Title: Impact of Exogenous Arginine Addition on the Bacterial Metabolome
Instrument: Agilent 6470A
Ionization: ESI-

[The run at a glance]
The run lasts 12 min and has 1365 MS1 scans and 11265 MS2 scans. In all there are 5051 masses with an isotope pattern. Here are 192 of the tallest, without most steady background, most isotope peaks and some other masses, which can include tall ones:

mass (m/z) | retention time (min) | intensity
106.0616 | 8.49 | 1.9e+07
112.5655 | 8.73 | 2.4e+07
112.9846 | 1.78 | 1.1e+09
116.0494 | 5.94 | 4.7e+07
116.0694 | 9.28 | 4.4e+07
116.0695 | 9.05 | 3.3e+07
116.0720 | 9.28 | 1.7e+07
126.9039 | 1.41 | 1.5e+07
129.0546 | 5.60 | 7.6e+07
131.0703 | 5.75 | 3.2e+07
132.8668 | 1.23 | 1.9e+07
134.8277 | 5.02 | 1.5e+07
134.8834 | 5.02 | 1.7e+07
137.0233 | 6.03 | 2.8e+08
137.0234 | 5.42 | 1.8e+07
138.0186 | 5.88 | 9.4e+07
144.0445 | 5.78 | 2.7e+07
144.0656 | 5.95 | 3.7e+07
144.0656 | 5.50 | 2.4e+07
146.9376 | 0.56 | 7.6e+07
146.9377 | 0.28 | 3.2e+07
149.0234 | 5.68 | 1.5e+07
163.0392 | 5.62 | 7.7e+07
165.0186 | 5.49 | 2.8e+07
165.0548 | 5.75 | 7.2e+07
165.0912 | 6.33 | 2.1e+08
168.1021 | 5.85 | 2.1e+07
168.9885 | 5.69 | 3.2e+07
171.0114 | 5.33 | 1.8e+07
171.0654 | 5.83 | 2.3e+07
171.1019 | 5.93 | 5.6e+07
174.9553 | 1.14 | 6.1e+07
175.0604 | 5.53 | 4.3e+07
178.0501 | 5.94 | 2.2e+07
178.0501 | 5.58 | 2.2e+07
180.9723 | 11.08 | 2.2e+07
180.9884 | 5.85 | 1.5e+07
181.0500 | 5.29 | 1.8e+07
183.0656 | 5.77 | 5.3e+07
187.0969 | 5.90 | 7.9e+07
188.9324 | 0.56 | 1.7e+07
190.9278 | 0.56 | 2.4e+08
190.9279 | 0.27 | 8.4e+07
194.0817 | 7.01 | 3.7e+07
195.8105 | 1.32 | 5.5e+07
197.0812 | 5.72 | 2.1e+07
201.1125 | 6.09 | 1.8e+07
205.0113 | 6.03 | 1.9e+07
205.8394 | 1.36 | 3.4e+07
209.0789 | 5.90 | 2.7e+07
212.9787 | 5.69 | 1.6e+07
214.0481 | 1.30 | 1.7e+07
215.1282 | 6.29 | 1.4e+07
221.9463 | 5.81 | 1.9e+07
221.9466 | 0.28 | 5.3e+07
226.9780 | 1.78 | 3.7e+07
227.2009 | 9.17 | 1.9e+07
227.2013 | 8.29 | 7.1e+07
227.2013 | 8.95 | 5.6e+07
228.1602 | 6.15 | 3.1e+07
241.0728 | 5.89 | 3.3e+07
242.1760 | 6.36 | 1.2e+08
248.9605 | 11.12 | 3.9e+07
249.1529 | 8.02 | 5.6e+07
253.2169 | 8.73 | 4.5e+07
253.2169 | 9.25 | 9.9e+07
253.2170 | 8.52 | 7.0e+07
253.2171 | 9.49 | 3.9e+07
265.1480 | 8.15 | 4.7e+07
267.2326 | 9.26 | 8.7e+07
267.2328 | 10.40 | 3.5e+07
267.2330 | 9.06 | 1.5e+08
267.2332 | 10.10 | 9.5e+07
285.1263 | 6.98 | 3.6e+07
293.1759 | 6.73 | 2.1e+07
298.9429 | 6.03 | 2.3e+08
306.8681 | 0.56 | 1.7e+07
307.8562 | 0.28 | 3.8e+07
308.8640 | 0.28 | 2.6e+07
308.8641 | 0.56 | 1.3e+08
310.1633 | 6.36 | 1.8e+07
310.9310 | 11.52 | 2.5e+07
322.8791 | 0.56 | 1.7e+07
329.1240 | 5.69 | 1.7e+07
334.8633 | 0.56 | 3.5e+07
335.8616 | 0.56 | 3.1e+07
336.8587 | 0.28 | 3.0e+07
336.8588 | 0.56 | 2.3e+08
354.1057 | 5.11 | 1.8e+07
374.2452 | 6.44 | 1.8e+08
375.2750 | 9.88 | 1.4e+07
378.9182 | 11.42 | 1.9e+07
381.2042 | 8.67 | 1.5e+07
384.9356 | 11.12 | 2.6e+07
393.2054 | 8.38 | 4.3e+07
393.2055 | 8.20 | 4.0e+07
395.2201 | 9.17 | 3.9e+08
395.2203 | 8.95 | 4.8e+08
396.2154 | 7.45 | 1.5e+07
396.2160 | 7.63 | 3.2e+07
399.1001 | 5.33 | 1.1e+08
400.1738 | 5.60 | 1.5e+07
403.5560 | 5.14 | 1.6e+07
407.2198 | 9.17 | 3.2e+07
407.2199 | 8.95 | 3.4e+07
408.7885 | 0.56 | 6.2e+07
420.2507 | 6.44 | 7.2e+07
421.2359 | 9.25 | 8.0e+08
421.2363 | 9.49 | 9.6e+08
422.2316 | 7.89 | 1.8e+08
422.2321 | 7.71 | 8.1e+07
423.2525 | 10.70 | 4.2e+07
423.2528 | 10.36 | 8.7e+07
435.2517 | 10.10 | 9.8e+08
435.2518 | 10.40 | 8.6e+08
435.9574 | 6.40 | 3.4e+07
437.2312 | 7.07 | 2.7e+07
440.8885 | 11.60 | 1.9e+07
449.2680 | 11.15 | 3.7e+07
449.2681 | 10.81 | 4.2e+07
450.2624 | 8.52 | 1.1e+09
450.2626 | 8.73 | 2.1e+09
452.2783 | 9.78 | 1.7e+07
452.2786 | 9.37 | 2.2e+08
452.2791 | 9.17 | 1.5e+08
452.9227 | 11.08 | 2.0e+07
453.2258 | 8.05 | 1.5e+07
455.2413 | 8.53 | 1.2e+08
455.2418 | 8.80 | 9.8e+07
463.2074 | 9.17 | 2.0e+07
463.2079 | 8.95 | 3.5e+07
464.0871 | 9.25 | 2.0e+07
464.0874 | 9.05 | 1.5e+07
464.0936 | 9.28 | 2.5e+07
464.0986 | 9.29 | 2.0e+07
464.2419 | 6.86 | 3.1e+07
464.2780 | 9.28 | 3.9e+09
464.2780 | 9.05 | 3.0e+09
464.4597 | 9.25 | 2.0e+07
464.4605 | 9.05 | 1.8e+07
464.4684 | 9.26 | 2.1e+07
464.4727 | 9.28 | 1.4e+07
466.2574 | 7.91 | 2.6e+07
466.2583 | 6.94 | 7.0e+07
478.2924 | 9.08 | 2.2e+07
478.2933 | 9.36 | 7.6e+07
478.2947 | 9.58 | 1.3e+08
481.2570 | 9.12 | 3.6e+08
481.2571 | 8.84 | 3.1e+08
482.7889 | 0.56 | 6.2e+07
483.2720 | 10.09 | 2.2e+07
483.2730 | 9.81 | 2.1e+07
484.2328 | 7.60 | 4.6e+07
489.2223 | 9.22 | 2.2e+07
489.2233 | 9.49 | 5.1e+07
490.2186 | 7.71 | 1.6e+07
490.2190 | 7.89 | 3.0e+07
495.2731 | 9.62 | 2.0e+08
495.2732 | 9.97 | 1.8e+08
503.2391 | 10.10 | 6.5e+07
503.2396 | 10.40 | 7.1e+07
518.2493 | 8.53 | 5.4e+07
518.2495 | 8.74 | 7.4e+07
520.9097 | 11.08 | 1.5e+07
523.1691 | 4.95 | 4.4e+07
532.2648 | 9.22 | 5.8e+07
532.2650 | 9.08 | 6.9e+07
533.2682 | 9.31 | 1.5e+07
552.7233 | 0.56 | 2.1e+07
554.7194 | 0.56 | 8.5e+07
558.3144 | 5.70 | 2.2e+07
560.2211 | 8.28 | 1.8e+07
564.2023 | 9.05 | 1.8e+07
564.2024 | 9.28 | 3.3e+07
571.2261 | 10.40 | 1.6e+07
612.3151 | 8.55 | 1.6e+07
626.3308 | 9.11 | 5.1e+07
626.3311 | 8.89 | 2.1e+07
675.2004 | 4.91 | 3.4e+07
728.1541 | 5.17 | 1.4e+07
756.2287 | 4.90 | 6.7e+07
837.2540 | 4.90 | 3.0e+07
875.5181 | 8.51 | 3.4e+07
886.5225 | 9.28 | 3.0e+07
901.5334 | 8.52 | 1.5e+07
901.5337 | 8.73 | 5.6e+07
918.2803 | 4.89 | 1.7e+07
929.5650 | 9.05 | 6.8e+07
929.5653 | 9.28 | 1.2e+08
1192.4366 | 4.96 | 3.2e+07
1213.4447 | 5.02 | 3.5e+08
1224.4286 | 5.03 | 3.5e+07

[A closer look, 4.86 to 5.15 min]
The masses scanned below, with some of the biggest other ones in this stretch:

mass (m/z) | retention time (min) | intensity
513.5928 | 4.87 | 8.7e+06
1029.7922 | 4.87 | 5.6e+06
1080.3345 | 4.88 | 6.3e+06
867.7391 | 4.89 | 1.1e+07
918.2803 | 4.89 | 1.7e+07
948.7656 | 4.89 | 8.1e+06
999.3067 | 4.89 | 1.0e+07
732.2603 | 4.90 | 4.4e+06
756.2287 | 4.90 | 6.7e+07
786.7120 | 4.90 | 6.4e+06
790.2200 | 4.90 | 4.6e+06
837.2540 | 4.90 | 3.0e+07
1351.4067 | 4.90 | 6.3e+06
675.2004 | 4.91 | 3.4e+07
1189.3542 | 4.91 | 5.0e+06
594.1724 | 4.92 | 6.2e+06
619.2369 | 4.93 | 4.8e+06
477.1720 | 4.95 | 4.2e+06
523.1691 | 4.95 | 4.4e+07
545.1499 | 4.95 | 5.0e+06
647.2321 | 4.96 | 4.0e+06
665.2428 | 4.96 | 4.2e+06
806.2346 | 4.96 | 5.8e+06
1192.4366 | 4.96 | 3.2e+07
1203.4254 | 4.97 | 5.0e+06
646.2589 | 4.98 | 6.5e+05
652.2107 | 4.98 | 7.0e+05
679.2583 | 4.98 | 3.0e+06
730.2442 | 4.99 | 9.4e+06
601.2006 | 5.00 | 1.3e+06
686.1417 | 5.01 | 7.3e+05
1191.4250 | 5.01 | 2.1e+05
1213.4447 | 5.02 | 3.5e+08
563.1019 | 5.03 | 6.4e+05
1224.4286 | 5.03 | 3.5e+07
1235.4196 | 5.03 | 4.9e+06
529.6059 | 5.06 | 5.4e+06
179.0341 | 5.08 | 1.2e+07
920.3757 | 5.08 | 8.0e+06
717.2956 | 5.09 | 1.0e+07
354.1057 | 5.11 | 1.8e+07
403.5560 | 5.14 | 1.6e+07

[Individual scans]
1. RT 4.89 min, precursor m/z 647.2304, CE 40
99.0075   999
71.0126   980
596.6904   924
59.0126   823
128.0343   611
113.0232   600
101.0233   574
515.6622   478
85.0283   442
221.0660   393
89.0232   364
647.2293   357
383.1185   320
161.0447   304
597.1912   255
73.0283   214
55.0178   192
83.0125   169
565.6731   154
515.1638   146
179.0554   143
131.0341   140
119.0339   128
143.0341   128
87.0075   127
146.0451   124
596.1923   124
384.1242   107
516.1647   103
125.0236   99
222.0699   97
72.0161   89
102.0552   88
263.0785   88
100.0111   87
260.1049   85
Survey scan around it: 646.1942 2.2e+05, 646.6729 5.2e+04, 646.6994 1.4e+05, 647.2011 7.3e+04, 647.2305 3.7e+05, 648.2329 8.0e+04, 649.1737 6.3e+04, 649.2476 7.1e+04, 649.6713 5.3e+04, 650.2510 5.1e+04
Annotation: No confident match or formula.

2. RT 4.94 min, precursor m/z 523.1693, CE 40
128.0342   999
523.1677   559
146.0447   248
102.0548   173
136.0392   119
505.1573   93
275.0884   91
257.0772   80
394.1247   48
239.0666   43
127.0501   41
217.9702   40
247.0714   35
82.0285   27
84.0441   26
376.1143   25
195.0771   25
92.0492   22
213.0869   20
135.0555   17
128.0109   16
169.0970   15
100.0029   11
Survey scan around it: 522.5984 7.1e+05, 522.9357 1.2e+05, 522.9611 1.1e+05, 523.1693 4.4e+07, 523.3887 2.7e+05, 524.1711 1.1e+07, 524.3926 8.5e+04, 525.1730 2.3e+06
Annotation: Likely formula C22H28N4O11 ([M-H]-, ion C22H27N4O11-). Confidence 0.92.
Ranked candidates for C22H28N4O11 [M-H]-:
Nc1ccc(C(=O)NC(CCC(=O)NC(CCC(=O)NC(CCC(=O)O)C(=O)O)C(=O)O)C(=O)O)cc1, p=0.49
Nc1ccc(C(=O)NC(CCC(=O)O)C(=O)NC(CCC(=O)O)C(=O)NC(CCC(=O)O)C(=O)O)cc1, p=0.03
none of these, p=0.48
Annotated peaks:
102.0548: C4H8NO2-
127.0501: C5H7N2O2-
128.0342: C5H6NO3-
136.0392: C7H6NO2-
146.0447: C5H8NO4-
239.0666: C10H11N2O5-
257.0772: C10H13N2O6-
275.0884: C10H15N2O7-
394.1247: C17H20N3O8-
505.1573: C22H25N4O10- loss of H2O
523.1677: precursor

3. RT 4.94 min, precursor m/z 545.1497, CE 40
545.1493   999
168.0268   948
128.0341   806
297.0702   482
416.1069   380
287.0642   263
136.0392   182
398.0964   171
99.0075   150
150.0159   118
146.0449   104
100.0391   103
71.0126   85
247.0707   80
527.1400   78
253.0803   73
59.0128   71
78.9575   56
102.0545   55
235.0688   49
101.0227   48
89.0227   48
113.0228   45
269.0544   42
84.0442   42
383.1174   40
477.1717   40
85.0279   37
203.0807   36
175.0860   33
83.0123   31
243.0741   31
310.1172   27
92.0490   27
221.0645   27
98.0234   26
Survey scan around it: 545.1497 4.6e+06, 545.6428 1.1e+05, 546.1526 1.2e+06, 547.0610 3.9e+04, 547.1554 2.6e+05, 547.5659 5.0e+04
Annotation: Comes out with scan 2, and together they fit one molecule, C22H28N4O11, as [M-H]- there and [M+Na-2H]- here. That would make the ion C22H26N4NaO11-.
Annotated peaks:
59.0128: C2H3O2-
71.0126: C3H3O2-
84.0442: C4H6NO-
99.0075: C4H3O3-
100.0391: C4H6NO2-
128.0341: C5H6NO3-
136.0392: C7H6NO2-
146.0449: C5H8NO4-
527.1400: C22H24N4NaO10- loss of H2O
545.1493: precursor

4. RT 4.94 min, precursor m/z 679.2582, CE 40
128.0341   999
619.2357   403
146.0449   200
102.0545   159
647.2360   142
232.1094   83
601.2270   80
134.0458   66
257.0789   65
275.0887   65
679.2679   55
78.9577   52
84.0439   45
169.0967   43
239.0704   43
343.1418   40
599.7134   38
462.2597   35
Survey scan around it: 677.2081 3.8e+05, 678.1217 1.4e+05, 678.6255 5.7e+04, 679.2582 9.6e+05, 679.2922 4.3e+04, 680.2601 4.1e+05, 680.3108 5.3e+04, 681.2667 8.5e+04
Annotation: Losses from the precursor: C2H4O2 to 619.2357.

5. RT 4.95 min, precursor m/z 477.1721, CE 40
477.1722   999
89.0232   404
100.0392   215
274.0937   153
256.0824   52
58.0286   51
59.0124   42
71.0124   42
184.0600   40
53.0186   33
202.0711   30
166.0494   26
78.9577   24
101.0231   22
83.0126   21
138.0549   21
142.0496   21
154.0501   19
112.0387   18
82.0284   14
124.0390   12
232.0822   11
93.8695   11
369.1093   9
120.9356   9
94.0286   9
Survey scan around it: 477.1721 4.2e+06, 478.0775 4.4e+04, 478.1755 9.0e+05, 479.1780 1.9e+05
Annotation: [M-H]- of C19H30N2O12; best candidate, uncertain: (NAG)(anNAM)-None, CC(=O)NC1C(OC2C3COC(O3)C(NC(C)=O)C2OC(C)C(=O)O)OC(CO)C(O)C1O. Confidence 0.65.
Ranked candidates for C19H30N2O12 [M-H]-:
(NAG)(anNAM)-None, CC(=O)NC1C(OC2C3COC(O3)C(NC(C)=O)C2OC(C)C(=O)O)OC(CO)C(O)C1O, p=0.65
none of these, p=0.35
Annotated peaks:
58.0286: C2H4NO-
59.0124: C2H3O2-
71.0124: C3H3O2-
83.0126: C4H3O2-
89.0232: C3H5O3-
100.0392: C4H6NO2-
101.0231: C4H5O3-
112.0387: C5H6NO2-
138.0549: C7H8NO2-
142.0496: C6H8NO3-
154.0501: C7H8NO3-
166.0494: C8H8NO3-
184.0600: C8H10NO4-
202.0711: C8H12NO5-
256.0824: C11H14NO6-
274.0937: C11H16NO7-
477.1722: precursor

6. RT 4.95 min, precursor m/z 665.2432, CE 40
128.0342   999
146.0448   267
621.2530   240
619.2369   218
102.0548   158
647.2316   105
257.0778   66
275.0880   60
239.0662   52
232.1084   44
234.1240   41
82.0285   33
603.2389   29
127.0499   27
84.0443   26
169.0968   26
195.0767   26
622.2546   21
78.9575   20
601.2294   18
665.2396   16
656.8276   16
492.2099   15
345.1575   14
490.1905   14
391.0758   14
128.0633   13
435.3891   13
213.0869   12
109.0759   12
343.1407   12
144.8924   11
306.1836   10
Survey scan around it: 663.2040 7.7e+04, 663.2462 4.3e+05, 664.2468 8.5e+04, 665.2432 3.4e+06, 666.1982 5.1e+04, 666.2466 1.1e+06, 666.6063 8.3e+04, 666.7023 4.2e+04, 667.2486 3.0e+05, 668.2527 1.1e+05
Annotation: Losses from the precursor: H2O to 647.2316, CO2 to 621.2530, CH2O2 to 619.2369. Tentative formulas, best first: C27H41N2O17-, score 0.22.

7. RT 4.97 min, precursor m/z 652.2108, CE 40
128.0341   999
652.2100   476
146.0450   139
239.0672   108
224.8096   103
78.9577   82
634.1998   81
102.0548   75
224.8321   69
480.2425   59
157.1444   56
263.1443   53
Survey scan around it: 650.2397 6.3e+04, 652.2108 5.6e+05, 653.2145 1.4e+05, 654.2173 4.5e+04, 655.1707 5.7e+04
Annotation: Unassigned.

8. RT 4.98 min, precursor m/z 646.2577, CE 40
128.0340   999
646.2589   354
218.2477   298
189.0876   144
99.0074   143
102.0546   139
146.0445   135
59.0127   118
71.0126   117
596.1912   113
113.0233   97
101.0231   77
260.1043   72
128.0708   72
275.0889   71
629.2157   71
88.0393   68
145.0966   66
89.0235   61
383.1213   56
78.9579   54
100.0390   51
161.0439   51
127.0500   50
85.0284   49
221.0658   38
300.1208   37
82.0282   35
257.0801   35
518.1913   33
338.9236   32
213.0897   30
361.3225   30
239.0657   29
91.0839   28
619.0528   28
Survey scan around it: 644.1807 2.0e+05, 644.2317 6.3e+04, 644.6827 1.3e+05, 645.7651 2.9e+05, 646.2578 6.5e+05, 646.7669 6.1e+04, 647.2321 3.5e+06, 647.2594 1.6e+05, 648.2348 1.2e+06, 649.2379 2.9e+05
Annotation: No confident match or formula.

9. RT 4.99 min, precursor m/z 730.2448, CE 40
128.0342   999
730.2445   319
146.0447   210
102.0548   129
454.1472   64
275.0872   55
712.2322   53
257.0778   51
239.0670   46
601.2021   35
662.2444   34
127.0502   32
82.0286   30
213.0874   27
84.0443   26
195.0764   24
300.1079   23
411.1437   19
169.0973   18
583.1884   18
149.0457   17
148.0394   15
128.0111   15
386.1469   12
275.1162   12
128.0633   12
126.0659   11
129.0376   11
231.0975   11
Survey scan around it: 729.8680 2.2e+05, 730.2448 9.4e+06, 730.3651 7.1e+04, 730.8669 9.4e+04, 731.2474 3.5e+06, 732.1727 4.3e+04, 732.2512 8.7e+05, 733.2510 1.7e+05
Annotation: Tentative formulas, best first: C34H40N3O15-, score 0.25.

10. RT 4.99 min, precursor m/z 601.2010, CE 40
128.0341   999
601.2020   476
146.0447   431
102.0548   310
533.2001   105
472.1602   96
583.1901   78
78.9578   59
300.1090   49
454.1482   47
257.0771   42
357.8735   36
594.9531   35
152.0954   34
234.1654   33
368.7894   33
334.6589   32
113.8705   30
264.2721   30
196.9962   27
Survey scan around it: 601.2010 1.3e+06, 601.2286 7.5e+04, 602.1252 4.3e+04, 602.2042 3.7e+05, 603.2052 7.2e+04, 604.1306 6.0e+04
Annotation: Best ion formula, uncertain: C25H29N8O10-. Confidence 0.66.
Ranked candidates for C25H30N8O10 [M-H]-:
Nc1nc2c(c(=O)[nH]1)NC(CN(C=O)c1ccc(C(=O)NC(CCC(=O)NC(CCC(=O)O)C(=O)O)C(=O)O)cc1)CN2, p=0.27
Nc1nc2c(c(=O)[nH]1)N(C=O)C(CNc1ccc(C(=O)NC(CCC(=O)NC(CCC(=O)O)C(=O)O)C(=O)O)cc1)CN2, p=0.09
none of these, p=0.64
Annotated peaks:
102.0548: C4H8NO2-
128.0341: C5H6NO3-
146.0447: C5H8NO4-
533.2001: C23H29N6O9- loss of C2N2O
583.1901: C25H27N8O9- loss of H2O
601.2020: precursor

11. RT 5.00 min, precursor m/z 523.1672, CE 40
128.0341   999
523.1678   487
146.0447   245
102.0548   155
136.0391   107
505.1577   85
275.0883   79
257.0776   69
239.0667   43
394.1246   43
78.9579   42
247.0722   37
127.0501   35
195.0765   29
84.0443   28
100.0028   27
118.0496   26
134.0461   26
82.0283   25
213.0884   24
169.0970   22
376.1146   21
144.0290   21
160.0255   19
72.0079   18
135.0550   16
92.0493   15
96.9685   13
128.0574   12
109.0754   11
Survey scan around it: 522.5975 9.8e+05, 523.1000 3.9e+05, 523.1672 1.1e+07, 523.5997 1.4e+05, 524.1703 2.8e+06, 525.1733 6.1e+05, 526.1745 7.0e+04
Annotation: Likely formula C22H28N4O11 ([M-H]-, ion C22H27N4O11-). Confidence 0.92.
Ranked candidates for C22H28N4O11 [M-H]-:
Nc1ccc(C(=O)NC(CCC(=O)NC(CCC(=O)NC(CCC(=O)O)C(=O)O)C(=O)O)C(=O)O)cc1, p=0.49
Nc1ccc(C(=O)NC(CCC(=O)O)C(=O)NC(CCC(=O)O)C(=O)NC(CCC(=O)O)C(=O)O)cc1, p=0.03
none of these, p=0.48
Annotated peaks:
102.0548: C4H8NO2-
128.0341: C5H6NO3-
136.0391: C7H6NO2-
146.0447: C5H8NO4-
239.0667: C10H11N2O5-
257.0776: C10H13N2O6-
275.0883: C10H15N2O7-
394.1246: C17H20N3O8-
505.1577: C22H25N4O10- loss of H2O
523.1678: precursor

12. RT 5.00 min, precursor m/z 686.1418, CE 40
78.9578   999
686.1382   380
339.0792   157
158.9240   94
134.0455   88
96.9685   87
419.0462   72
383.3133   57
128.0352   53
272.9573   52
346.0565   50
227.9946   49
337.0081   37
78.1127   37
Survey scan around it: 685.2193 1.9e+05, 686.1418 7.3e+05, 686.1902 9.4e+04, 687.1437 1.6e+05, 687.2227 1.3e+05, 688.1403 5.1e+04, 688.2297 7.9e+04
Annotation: Best structure, with high confidence: 3'-Dephosphocoenzyme A, CC(C)(COP(=O)(O)OP(=O)(O)OCC1OC(n2cnc3c(N)ncnc32)C(O)C1O)C(O)C(=O)NCCC(=O)NCCS (C21H35N7O13P2S, [M-H]-). Confidence 0.96.
Ranked candidates for C21H35N7O13P2S [M-H]-:
3'-Dephosphocoenzyme A, CC(C)(COP(=O)(O)OP(=O)(O)OCC1OC(n2cnc3c(N)ncnc32)C(O)C1O)C(O)C(=O)NCCC(=O)NCCS, p=0.96
none of these, p=0.04
Annotated peaks:
78.9578: O3P- metaphosphate
96.9685: H2O4P- dihydrogen phosphate
128.0352: C5H6NO3-
686.1382: precursor

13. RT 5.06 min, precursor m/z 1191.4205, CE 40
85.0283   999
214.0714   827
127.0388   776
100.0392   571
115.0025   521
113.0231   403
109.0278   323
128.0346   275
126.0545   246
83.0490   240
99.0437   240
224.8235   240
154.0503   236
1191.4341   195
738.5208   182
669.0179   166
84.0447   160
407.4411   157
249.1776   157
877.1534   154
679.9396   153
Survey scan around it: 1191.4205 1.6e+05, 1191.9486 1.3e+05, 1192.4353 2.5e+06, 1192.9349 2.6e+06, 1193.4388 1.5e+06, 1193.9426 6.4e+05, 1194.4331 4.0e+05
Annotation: No annotation.

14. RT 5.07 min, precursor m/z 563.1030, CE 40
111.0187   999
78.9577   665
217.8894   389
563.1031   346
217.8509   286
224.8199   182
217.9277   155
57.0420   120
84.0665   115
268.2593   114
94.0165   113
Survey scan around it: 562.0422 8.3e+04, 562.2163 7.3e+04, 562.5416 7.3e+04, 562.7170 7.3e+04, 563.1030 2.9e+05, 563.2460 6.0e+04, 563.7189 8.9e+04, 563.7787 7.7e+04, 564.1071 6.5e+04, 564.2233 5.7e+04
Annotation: Best ion formula, uncertain: C19H24N4O14P-. A better scan would help confirm this. Confidence 0.70. The spectrum may be mixed.
Ranked candidates for C19H25N4O14P [M-H]-:
COC1C(OP(=O)(O)OCC2OC(n3ccc(=O)[nH]c3=O)C(O)C2O)C(CO)OC1n1ccc(=O)[nH]c1=O, p=0.22
COC1C(O)C(COP(=O)(O)OC2C(CO)OC(n3ccc(=O)[nH]c3=O)C2O)OC1n1ccc(=O)[nH]c1=O, p=0.08
COC1C(O)C(COP(=O)(O)OC2C(O)C(CO)OC2n2ccc(=O)[nH]c2=O)OC1n1ccc(=O)[nH]c1=O, p=0.05
O=c1ccn(C2OC(COP(=O)(O)OC3C(CO)OC(n4ccc(=O)[nH]c4=O)C3CO)C(O)C2O)c(=O)[nH]1, p=0.03
none of these, p=0.62
Annotated peaks:
78.9577: O3P-
111.0187: C4H3N2O2-
563.1031: precursor

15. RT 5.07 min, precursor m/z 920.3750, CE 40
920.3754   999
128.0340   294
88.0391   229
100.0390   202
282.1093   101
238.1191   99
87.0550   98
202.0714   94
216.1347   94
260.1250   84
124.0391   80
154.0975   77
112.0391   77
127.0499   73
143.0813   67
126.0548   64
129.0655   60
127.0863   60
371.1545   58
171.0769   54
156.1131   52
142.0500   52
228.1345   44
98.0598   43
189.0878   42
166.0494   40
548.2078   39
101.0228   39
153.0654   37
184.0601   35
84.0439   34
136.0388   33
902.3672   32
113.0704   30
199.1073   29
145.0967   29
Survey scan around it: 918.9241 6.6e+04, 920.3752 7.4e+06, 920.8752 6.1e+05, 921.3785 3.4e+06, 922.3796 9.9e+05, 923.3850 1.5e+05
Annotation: [M-H]- of C37H59N7O20; probably (NAG)(anNAM)-AemA, CC(=O)NC1C(OC2C3COC(O3)C(NC(C)=O)C2OC(C)C(=O)NC(C)C(=O)NC(CCC(=O)NC(CCCC(N)C(=O)O)C(=O)NC(C)C(=O)O)C(=O)O)OC(CO)C(O)C1O or a near isomer. Confidence 0.89.
Ranked candidates for C37H59N7O20 [M-H]-:
(NAG)(anNAM)-AemA, CC(=O)NC1C(OC2C3COC(O3)C(NC(C)=O)C2OC(C)C(=O)NC(C)C(=O)NC(CCC(=O)NC(CCCC(N)C(=O)O)C(=O)NC(C)C(=O)O)C(=O)O)OC(CO)C(O)C1O, p=0.28
CC(=O)NC1C(OC2C3COC(O3)C(NC(C)=O)C2OC(C)C(=O)NC(C)C(=O)NC(CCC(=O)O)C(=O)NC(CCCC(N)C(=O)O)C(=O)NC(C)C(=O)O)OC(CO)C(O)C1O, p=0.04
none of these, p=0.68
Annotated peaks:
87.0550: C3H7N2O-
88.0391: C3H6NO2-
98.0598: C5H8NO-
100.0390: C4H6NO2-
112.0391: C5H6NO2-
124.0391: C6H6NO2-
126.0548: C6H8NO2-
127.0499: C5H7N2O2-
127.0863: C6H11N2O-
128.0340: C5H6NO3-
129.0655: C5H9N2O2-
136.0388: C7H6NO2-
142.0500: C6H8NO3-
143.0813: C6H11N2O2-
145.0967: C6H13N2O2-
153.0654: C7H9N2O2-
154.0975: C7H12N3O-
156.1131: C7H14N3O-
166.0494: C8H8NO3-
171.0769: C7H11N2O3-
184.0601: C8H10NO4-
199.1073: C9H15N2O3-
216.1347: C9H18N3O3-
228.1345: C10H18N3O3-
238.1191: C11H16N3O3-
902.3672: C37H56N7O19- loss of H2O
920.3754: precursor

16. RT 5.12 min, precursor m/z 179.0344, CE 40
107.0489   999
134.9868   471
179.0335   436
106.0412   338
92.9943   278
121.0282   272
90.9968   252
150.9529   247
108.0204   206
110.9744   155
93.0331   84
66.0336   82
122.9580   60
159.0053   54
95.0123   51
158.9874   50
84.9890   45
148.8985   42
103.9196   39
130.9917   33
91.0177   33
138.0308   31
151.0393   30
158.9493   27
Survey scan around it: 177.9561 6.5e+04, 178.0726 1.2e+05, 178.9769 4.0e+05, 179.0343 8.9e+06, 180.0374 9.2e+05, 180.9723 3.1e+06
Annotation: Likely formula C9H8O4 ([M-H]-, ion C9H7O4-). Confidence 0.86.
Ranked candidates for C9H8O4 [M-H]-:
2-hydroxy-3-(4-hydroxyphenyl)prop-2-enoic acid, O=C(O)C(O)=Cc1ccc(O)cc1, p=0.23
none of these, p=0.77
Annotated peaks:
93.0331: C6H5O- loss of C3H2O3
95.0123: C5H3O2- loss of C4H4O2
107.0489: C7H7O- loss of C2O3
121.0282: C7H5O2- loss of C2H2O2
179.0335: precursor

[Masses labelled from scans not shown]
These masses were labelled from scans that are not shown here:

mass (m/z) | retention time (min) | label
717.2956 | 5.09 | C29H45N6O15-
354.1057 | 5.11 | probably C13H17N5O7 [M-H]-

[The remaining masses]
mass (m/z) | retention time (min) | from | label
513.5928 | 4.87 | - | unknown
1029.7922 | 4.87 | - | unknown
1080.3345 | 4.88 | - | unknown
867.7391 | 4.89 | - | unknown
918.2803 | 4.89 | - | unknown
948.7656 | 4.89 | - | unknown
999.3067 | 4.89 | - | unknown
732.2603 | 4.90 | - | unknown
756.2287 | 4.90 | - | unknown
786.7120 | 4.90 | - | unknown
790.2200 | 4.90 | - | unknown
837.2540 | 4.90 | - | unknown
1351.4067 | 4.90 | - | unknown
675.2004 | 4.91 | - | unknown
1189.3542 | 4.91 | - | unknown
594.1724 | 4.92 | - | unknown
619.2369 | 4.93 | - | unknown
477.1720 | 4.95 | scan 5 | tentatively (NAG)(anNAM)-None, C19H30N2O12 [M-H]-
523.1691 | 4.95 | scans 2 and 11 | probably C22H28N4O11 [M-H]-
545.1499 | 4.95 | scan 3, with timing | probably [M+Na-2H]- of the molecule that gives 523.1691 (C22H28N4O11)
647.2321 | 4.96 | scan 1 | unknown
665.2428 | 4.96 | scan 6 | unknown
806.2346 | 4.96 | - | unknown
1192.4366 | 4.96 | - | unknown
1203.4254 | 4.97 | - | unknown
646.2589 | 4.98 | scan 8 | unknown
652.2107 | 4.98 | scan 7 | unknown
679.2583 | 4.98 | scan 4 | unknown
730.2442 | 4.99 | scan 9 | unknown
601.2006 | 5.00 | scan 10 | tentatively C25H29N8O10-
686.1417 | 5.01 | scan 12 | 3'-Dephosphocoenzyme A, C21H35N7O13P2S [M-H]-
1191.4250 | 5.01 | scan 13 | unknown
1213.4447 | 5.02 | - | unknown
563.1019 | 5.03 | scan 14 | tentatively C19H24N4O14P- (the spectrum may be mixed)
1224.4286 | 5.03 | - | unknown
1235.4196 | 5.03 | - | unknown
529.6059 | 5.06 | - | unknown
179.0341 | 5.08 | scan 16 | probably C9H8O4 [M-H]-
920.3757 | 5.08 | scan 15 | likely (NAG)(anNAM)-AemA or an isomer, C37H59N7O20 [M-H]-
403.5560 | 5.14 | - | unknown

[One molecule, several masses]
- At 4.95 min, 2 masses probably come from one molecule, C22H28N4O11: 523.1691 [M-H]- and 545.1499 [M+Na-2H]-.